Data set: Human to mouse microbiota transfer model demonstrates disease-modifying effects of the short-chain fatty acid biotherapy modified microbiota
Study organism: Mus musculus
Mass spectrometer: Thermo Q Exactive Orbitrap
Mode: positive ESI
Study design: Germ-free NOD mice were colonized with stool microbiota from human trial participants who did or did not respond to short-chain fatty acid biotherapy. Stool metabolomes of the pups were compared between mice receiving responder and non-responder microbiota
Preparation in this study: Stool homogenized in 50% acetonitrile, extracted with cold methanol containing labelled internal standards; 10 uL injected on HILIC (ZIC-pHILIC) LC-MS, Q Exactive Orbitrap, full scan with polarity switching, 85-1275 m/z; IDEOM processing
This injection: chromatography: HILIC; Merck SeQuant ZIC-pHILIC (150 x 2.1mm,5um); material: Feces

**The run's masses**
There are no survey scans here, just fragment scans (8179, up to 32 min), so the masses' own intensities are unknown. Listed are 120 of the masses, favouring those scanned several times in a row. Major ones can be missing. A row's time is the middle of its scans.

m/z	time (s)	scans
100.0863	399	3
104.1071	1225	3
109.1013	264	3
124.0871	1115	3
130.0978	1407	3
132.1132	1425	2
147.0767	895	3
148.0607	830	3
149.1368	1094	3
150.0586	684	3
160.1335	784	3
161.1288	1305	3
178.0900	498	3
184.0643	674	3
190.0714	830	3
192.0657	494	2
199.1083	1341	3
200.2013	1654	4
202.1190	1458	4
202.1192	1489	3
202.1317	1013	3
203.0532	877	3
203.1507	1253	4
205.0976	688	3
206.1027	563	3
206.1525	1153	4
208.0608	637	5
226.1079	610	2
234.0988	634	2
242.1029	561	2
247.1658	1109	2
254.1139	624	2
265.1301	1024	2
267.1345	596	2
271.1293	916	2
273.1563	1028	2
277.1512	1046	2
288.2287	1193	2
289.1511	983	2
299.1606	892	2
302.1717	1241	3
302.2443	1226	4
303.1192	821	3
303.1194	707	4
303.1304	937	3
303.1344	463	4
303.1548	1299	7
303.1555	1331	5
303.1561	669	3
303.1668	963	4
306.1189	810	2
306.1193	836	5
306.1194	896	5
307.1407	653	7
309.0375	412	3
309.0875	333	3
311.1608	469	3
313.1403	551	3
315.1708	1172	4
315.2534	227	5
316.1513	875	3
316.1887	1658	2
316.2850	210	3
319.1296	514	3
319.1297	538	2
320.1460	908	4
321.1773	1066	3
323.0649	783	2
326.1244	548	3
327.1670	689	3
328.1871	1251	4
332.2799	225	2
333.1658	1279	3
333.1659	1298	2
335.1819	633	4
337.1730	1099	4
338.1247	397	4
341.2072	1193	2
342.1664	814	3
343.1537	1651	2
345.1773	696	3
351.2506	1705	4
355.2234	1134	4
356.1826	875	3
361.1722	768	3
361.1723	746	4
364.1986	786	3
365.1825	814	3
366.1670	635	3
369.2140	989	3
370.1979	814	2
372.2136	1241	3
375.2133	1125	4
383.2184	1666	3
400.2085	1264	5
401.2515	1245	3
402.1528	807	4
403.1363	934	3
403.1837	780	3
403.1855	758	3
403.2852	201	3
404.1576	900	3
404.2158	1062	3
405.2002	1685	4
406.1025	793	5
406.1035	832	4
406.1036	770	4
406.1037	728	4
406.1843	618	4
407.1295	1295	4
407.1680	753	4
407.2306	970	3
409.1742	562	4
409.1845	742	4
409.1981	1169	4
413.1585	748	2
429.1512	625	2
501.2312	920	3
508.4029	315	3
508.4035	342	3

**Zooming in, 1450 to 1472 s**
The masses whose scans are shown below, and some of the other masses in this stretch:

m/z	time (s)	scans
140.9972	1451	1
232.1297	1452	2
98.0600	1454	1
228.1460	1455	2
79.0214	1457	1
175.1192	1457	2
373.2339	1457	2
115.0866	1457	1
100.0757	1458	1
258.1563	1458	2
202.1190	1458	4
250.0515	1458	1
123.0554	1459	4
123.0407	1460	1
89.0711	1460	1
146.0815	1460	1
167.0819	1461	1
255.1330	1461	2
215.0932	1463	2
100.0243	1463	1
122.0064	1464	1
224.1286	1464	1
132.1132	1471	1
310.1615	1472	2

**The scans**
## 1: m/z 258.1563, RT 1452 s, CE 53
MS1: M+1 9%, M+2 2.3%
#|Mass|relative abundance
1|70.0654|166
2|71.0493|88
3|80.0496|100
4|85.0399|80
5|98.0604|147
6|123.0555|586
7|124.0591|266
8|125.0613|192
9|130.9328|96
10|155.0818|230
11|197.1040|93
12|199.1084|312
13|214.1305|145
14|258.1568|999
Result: Formula candidates: C10H20N5O3+ 0.84. Top candidate: [M+H]+ of C10H19N5O3. Under C10H20N5O3+: assigned product ions: 214.1305 C8H16N5O2+, 199.1084 C9H15N2O3+, 197.1040 C8H13N4O2+, 155.0818 C7H11N2O2+, 123.0555 C6H7N2O+, 98.0604 C5H8NO+, 85.0399 C3H5N2O+, 80.0496 C5H6N+, 71.0493 C4H7O+, 70.0654 C4H8N+.

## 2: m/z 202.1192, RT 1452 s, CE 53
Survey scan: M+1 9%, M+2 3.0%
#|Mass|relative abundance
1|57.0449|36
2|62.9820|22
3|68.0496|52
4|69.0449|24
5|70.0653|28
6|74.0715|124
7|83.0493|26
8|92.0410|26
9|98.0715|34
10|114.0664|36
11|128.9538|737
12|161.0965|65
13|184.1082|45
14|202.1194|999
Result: Best ion formula, uncertain: C8H16N3O3+.

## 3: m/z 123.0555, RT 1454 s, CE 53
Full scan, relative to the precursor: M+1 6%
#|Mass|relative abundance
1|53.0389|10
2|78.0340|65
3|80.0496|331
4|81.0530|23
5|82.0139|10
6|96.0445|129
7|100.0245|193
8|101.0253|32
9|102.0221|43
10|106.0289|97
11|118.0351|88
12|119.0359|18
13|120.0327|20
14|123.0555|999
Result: Likely Nicotinamide, NC(=O)c1cccnc1 (C6H6N2O, [M+H]+). (p = 0.88).
Assigned peaks:
m/z 123.0555 precursor
m/z 106.0289 C6H4NO+ loss of NH3
m/z 96.0445 C5H6NO+ loss of HCN
m/z 80.0496 C5H6N+ loss of HNCO
m/z 78.0340 C5H4N+ loss of CH3NO
Structure candidates for C6H6N2O [M+H]+, most likely first:
Nicotinamide, NC(=O)c1cccnc1 0.88
Isonicotinamide, NC(=O)c1ccncc1 0.04
other 0.08

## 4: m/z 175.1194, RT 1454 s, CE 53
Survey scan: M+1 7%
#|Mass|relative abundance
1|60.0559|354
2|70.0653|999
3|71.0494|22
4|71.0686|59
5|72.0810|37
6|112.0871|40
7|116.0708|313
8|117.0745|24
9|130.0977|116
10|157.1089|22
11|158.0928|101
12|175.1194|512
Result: Level 2: Arginine | C6H14N4O2 | [M+H]+ | N=C(N)NCCCC(N)C(=O)O.
Assigned peaks:
m/z 175.1194 precursor
m/z 158.0928 C6H12N3O2+ loss of NH3
m/z 130.0977 C5H12N3O+ loss of CH3NO
m/z 116.0708 C5H10NO2+ from *CCCC(N)C(=O)O
m/z 112.0871 C5H10N3+ loss of CH5NO2
m/z 72.0810 C4H10N+
m/z 71.0494 C4H7O+
m/z 70.0653 C4H8N+

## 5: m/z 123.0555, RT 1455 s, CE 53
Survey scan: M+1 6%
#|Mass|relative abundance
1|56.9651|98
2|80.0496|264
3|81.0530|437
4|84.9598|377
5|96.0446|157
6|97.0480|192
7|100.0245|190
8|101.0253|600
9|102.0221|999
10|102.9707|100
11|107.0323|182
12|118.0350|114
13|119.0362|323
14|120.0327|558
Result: Best ion formula, uncertain: C6H7N2O+. Some main peaks are unassigned, so the spectrum may be mixed.

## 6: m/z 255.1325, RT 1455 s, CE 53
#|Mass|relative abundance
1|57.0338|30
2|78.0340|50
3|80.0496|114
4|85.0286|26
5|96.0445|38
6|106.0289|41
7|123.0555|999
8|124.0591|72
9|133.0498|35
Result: Fragments with one fitting formula: 123.0555 C6H7N2O+, 80.0496 C5H6N+. The spectrum may be mixed.

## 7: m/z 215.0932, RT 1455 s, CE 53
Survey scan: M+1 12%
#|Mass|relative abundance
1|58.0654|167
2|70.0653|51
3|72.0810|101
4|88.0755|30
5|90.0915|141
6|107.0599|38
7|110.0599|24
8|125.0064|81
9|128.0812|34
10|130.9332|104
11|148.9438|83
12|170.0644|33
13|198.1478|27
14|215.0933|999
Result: Fragments with one fitting formula: 110.0599 C6H8NO+, 88.0755 C4H10NO+, 72.0810 C4H10N+, 70.0653 C4H8N+, 58.0654 C3H8N+.

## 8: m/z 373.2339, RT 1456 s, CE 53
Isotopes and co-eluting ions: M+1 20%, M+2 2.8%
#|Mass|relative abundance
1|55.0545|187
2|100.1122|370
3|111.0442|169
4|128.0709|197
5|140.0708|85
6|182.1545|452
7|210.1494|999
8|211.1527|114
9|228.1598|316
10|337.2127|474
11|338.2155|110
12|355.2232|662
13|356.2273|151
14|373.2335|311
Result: Likely formula C18H32N2O6 ([M+H]+, ion C18H33N2O6+). (p = 0.98).
Assigned peaks:
m/z 373.2335 precursor
m/z 355.2232 C18H31N2O5+ loss of H2O
m/z 337.2127 C18H29N2O4+ loss of 2 H2O
m/z 228.1598 C12H22NO3+
m/z 210.1494 C12H20NO2+
m/z 182.1545 C11H20NO+
m/z 140.0708 C7H10NO2+
m/z 128.0709 C6H10NO2+
m/z 111.0442 C6H7O2+
m/z 100.1122 C6H14N+
m/z 55.0545 C4H7+
Structure candidates for C18H32N2O6 [M+H]+, most likely first:
O=C(O)CCCCC(=O)NCCCCCCNC(=O)CCCCC(=O)O 0.62
other 0.38

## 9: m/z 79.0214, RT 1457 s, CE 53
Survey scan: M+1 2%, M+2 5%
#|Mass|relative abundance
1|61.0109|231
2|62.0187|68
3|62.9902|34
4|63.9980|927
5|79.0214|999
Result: [M+H]+ of C2H6OS: Dimethyl sulfoxide, C[S+](C)[O-]. (p = 0.90).
Assigned peaks:
m/z 79.0214 precursor
m/z 61.0109 C2H5S+ loss of H2O
Structure candidates for C2H6OS [M+H]+, most likely first:
Dimethyl sulfoxide, C[S+](C)[O-] 0.90
other 0.10

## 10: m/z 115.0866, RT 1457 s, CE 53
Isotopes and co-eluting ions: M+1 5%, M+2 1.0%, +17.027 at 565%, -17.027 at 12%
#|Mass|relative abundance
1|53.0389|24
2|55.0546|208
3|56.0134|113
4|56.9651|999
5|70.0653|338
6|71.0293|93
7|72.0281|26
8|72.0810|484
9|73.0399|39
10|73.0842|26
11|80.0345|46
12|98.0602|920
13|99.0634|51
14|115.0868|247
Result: Ion formula C5H11N2O+; adduct and structure open. (p = 1.00).
Assigned peaks:
m/z 115.0868 precursor
m/z 98.0602 C5H8NO+ loss of NH3
m/z 72.0810 C4H10N+ loss of HNCO
m/z 70.0653 C4H8N+ loss of CH3NO
m/z 56.0134 C2H2NO+ loss of C3H9N
m/z 55.0546 C4H7+ loss of CH4N2O
Structure candidates for C5H10N2O [M+H]+, most likely first:
1,3-diazepan-2-one, O=C1NCCCCN1 0.50
pyrrolidine-1-carboxamide, NC(=O)N1CCCC1 0.09
4-isocyanatobutan-1-amine, NCCCCN=C=O 0.05
other 0.36

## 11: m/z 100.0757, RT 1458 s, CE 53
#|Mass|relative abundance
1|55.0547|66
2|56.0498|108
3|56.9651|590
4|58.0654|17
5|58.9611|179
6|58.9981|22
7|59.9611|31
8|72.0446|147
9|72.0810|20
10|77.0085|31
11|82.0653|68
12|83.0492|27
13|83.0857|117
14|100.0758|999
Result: Ion formula C5H10NO+; adduct and structure open. The spectrum may be mixed.

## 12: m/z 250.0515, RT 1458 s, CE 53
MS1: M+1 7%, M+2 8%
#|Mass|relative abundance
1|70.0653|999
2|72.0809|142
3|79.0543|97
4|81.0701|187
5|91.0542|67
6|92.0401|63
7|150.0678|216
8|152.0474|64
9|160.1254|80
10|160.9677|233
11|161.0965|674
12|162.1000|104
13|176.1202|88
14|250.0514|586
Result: Fragments with one fitting formula: 91.0542 C7H7+, 81.0701 C6H9+, 79.0543 C6H7+, 70.0653 C4H8N+.

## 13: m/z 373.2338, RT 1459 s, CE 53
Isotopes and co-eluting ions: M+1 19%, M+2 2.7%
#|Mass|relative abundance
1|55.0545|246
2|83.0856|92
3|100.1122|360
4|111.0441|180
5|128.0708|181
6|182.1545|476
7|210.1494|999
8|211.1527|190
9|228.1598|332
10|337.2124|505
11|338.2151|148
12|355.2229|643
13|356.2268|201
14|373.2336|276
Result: Likely formula C18H32N2O6 ([M+H]+, ion C18H33N2O6+). (p = 0.98).
Assigned peaks:
m/z 373.2336 precursor
m/z 355.2229 C18H31N2O5+ loss of H2O
m/z 337.2124 C18H29N2O4+ loss of 2 H2O
m/z 228.1598 C12H22NO3+
m/z 210.1494 C12H20NO2+
m/z 182.1545 C11H20NO+
m/z 128.0708 C6H10NO2+
m/z 111.0441 C6H7O2+
m/z 100.1122 C6H14N+
m/z 83.0856 C6H11+
m/z 55.0545 C4H7+
Structure candidates for C18H32N2O6 [M+H]+, most likely first:
O=C(O)CCCCC(=O)NCCCCCCNC(=O)CCCCC(=O)O 0.62
other 0.38

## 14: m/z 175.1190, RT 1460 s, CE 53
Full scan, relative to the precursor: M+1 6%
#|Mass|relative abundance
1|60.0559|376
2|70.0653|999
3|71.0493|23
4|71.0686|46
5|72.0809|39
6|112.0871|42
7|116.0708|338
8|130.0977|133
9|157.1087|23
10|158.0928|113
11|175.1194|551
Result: Putatively Arginine (C6H14N4O2, [M+H]+): N=C(N)NCCCC(N)C(=O)O.
Assigned peaks:
m/z 175.1194 precursor
m/z 158.0928 C6H12N3O2+ loss of NH3
m/z 130.0977 C5H12N3O+ loss of CH3NO
m/z 116.0708 C5H10NO2+ from *CCCC(N)C(=O)O
m/z 112.0871 C5H10N3+ loss of CH5NO2
m/z 72.0809 C4H10N+
m/z 71.0493 C4H7O+
m/z 70.0653 C4H8N+

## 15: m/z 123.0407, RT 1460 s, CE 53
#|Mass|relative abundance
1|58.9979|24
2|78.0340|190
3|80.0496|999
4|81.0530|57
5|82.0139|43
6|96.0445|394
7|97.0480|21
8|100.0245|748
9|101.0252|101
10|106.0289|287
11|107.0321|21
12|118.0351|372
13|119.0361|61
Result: Unassigned. The spectrum may be mixed.

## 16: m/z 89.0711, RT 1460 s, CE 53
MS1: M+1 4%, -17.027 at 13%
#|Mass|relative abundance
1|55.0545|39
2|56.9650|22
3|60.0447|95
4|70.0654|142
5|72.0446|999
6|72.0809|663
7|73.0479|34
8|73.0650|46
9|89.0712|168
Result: Likely formula C3H8N2O ([M+H]+, ion C3H9N2O+). (p = 1.00).
Assigned peaks:
m/z 89.0712 precursor
m/z 72.0446 C3H6NO+ loss of NH3
m/z 60.0447 C2H6NO+ loss of CH3N
Structure candidates for C3H8N2O [M+H]+, most likely first:
beta-alaninamide, NCCC(N)=O 0.20
other 0.80

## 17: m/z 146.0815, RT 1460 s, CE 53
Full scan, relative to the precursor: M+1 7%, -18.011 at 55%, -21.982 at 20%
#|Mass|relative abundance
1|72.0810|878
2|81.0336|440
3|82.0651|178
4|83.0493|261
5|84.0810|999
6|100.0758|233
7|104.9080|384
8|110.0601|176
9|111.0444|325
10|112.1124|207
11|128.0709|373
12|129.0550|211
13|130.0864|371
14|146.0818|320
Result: Best ion formula, uncertain: C6H12NO3+. (p = 0.81).
Assigned peaks:
m/z 146.0818 precursor
m/z 129.0550 C6H9O3+ loss of NH3
m/z 128.0709 C6H10NO2+ loss of H2O
m/z 111.0444 C6H7O2+ loss of H2O + NH3
m/z 110.0601 C6H8NO+ loss of 2 H2O
m/z 100.0758 C5H10NO+ loss of CH2O2
m/z 84.0810 C5H10N+ loss of CH2O3
m/z 83.0493 C5H7O+ loss of CH5NO2
m/z 82.0651 C5H8N+ loss of CH2O2 + H2O
m/z 81.0336 C5H5O+
m/z 72.0810 C4H10N+ loss of C2H2O3

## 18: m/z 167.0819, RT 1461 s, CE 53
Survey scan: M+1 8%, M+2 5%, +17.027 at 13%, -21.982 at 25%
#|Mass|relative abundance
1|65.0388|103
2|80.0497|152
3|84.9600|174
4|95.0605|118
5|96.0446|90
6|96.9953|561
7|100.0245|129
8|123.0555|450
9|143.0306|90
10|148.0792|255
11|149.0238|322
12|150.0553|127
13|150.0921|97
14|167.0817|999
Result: Best ion formula, uncertain: C8H11N2O2+.

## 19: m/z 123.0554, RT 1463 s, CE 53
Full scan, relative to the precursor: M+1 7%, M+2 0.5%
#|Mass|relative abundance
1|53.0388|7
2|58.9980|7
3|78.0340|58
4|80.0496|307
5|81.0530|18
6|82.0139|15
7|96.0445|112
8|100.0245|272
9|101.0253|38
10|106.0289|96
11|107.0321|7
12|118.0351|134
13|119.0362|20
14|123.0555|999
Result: [M+H]+ of C6H6N2O; a weak lead is Nicotinamide, NC(=O)c1cccnc1 or something close to it. (p = 0.60). Likely class: Pyridines and derivatives.
Assigned peaks:
m/z 123.0555 precursor
m/z 106.0289 C6H4NO+ loss of NH3
m/z 96.0445 C5H6NO+ loss of HCN
m/z 80.0496 C5H6N+ loss of HNCO
m/z 78.0340 C5H4N+ loss of CH3NO
Structure candidates for C6H6N2O [M+H]+, most likely first:
Nicotinamide, NC(=O)c1cccnc1 0.44
Isonicotinamide, NC(=O)c1ccncc1 0.04
other 0.52

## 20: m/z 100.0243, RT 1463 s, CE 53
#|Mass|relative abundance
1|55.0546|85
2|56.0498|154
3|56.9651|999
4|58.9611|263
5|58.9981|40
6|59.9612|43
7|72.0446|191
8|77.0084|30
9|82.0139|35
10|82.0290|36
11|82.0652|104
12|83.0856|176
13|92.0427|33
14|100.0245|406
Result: Unassigned. The spectrum may be mixed.

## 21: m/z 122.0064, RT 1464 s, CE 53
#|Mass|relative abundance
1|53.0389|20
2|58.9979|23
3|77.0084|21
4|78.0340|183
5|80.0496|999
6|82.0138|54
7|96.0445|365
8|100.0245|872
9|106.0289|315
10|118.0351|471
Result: Reads as magnesium adduct ion (MgC2H5NO2Na+). (p = 0.84) The spectrum may be mixed.

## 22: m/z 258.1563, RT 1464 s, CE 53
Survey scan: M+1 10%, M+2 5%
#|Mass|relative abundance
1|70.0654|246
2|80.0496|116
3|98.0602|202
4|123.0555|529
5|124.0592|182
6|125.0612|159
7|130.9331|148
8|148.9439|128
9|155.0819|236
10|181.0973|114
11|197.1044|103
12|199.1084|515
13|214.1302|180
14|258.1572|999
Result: Formula candidates: C10H20N5O3+ 0.88. Top candidate: [M+H]+ of C10H19N5O3. Under C10H20N5O3+: assigned product ions: 214.1302 C8H16N5O2+, 199.1084 C9H15N2O3+, 197.1044 C8H13N4O2+, 181.0973 C9H13N2O2+, 155.0819 C7H11N2O2+, 123.0555 C6H7N2O+, 98.0602 C5H8NO+, 80.0496 C5H6N+, 70.0654 C4H8N+.

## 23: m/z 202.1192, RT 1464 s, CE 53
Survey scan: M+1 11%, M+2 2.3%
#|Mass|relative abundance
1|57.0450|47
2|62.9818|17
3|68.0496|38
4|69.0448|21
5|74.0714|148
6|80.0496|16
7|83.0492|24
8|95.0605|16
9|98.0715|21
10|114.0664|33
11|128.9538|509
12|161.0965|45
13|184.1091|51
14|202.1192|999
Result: Best ion formula, uncertain: C8H16N3O3+.

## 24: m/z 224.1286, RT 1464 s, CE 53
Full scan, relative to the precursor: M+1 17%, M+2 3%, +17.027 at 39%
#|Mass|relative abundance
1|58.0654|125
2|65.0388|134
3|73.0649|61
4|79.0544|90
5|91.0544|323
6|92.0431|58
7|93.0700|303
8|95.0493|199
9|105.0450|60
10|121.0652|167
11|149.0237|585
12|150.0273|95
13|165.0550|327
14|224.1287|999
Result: Ion formula C12H18NO3+; adduct and structure open. (p = 0.93).
Assigned peaks:
m/z 224.1287 precursor
m/z 165.0550 C9H9O3+ loss of C3H9N
m/z 121.0652 C8H9O+
m/z 95.0493 C6H7O+
m/z 93.0700 C7H9+
m/z 91.0544 C7H7+
m/z 79.0544 C6H7+
m/z 73.0649 C4H9O+
m/z 65.0388 C5H5+
m/z 58.0654 C3H8N+

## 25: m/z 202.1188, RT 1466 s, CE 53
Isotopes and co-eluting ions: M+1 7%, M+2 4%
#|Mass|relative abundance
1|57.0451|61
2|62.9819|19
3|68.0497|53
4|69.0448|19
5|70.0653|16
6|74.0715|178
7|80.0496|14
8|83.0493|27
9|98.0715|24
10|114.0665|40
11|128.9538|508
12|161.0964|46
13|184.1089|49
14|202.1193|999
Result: Best ion formula, uncertain: C8H16N3O3+.

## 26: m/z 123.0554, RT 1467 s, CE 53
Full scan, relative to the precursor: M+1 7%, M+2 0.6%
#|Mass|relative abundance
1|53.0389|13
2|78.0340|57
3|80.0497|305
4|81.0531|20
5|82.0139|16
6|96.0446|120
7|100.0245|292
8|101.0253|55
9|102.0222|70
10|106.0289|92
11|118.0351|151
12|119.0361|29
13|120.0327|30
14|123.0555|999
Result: Likely Nicotinamide, NC(=O)c1cccnc1 (C6H6N2O, [M+H]+). (p = 0.87).
Assigned peaks:
m/z 123.0555 precursor
m/z 106.0289 C6H4NO+ loss of NH3
m/z 96.0446 C5H6NO+ loss of HCN
m/z 80.0497 C5H6N+ loss of HNCO
m/z 78.0340 C5H4N+ loss of CH3NO
m/z 53.0389 C4H5+ loss of C2H2N2O
Structure candidates for C6H6N2O [M+H]+, most likely first:
Nicotinamide, NC(=O)c1cccnc1 0.87
Isonicotinamide, NC(=O)c1ccncc1 0.04
other 0.09

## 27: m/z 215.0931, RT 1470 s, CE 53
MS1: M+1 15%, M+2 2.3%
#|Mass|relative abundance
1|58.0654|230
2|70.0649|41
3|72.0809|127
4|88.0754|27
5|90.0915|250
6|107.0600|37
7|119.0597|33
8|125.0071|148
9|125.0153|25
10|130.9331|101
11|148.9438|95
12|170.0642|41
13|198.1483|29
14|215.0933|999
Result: Fragments with one fitting formula: 107.0600 C6H7N2+, 88.0754 C4H10NO+, 72.0809 C4H10N+, 70.0649 C4H8N+, 58.0654 C3H8N+.

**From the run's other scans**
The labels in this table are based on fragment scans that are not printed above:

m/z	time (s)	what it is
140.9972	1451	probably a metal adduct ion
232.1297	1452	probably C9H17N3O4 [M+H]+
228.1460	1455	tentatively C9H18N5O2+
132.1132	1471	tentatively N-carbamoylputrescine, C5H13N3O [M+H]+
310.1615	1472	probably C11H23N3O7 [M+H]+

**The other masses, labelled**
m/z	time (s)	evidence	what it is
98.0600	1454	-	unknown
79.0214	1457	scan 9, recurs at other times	Dimethyl sulfoxide, C2H6OS [M+H]+, usually a lab contaminant (perhaps background, or a peak's tail)
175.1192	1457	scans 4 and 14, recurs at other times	putatively Arginine, C6H14N4O2 [M+H]+ (perhaps background, or a peak's tail)
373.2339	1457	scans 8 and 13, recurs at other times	probably C18H32N2O6 [M+H]+ (perhaps background, or a peak's tail)
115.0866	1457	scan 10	C5H11N2O+
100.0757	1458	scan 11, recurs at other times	probably C5H10NO+ (the spectrum may be mixed) (perhaps background, or a peak's tail)
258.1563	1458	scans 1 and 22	unknown
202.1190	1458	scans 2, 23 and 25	tentatively C8H16N3O3+
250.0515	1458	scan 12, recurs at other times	unknown (perhaps background, or a peak's tail)
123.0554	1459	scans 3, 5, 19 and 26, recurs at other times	likely Nicotinamide, C6H6N2O [M+H]+ (perhaps background, or a peak's tail)
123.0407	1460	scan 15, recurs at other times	unknown (perhaps background, or a peak's tail)
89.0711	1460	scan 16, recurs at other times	probably C3H8N2O [M+H]+ (perhaps background, or a peak's tail)
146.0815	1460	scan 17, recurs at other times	tentatively C6H12NO3+ (perhaps background, or a peak's tail)
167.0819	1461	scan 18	tentatively C8H11N2O2+
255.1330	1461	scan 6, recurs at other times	unknown (perhaps background, or a peak's tail)
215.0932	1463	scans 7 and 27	unknown
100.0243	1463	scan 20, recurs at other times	unknown (perhaps background, or a peak's tail)
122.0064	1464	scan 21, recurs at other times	probably a magnesium adduct ion (perhaps background, or a peak's tail)
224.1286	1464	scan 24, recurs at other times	C12H18NO3+ (perhaps background, or a peak's tail)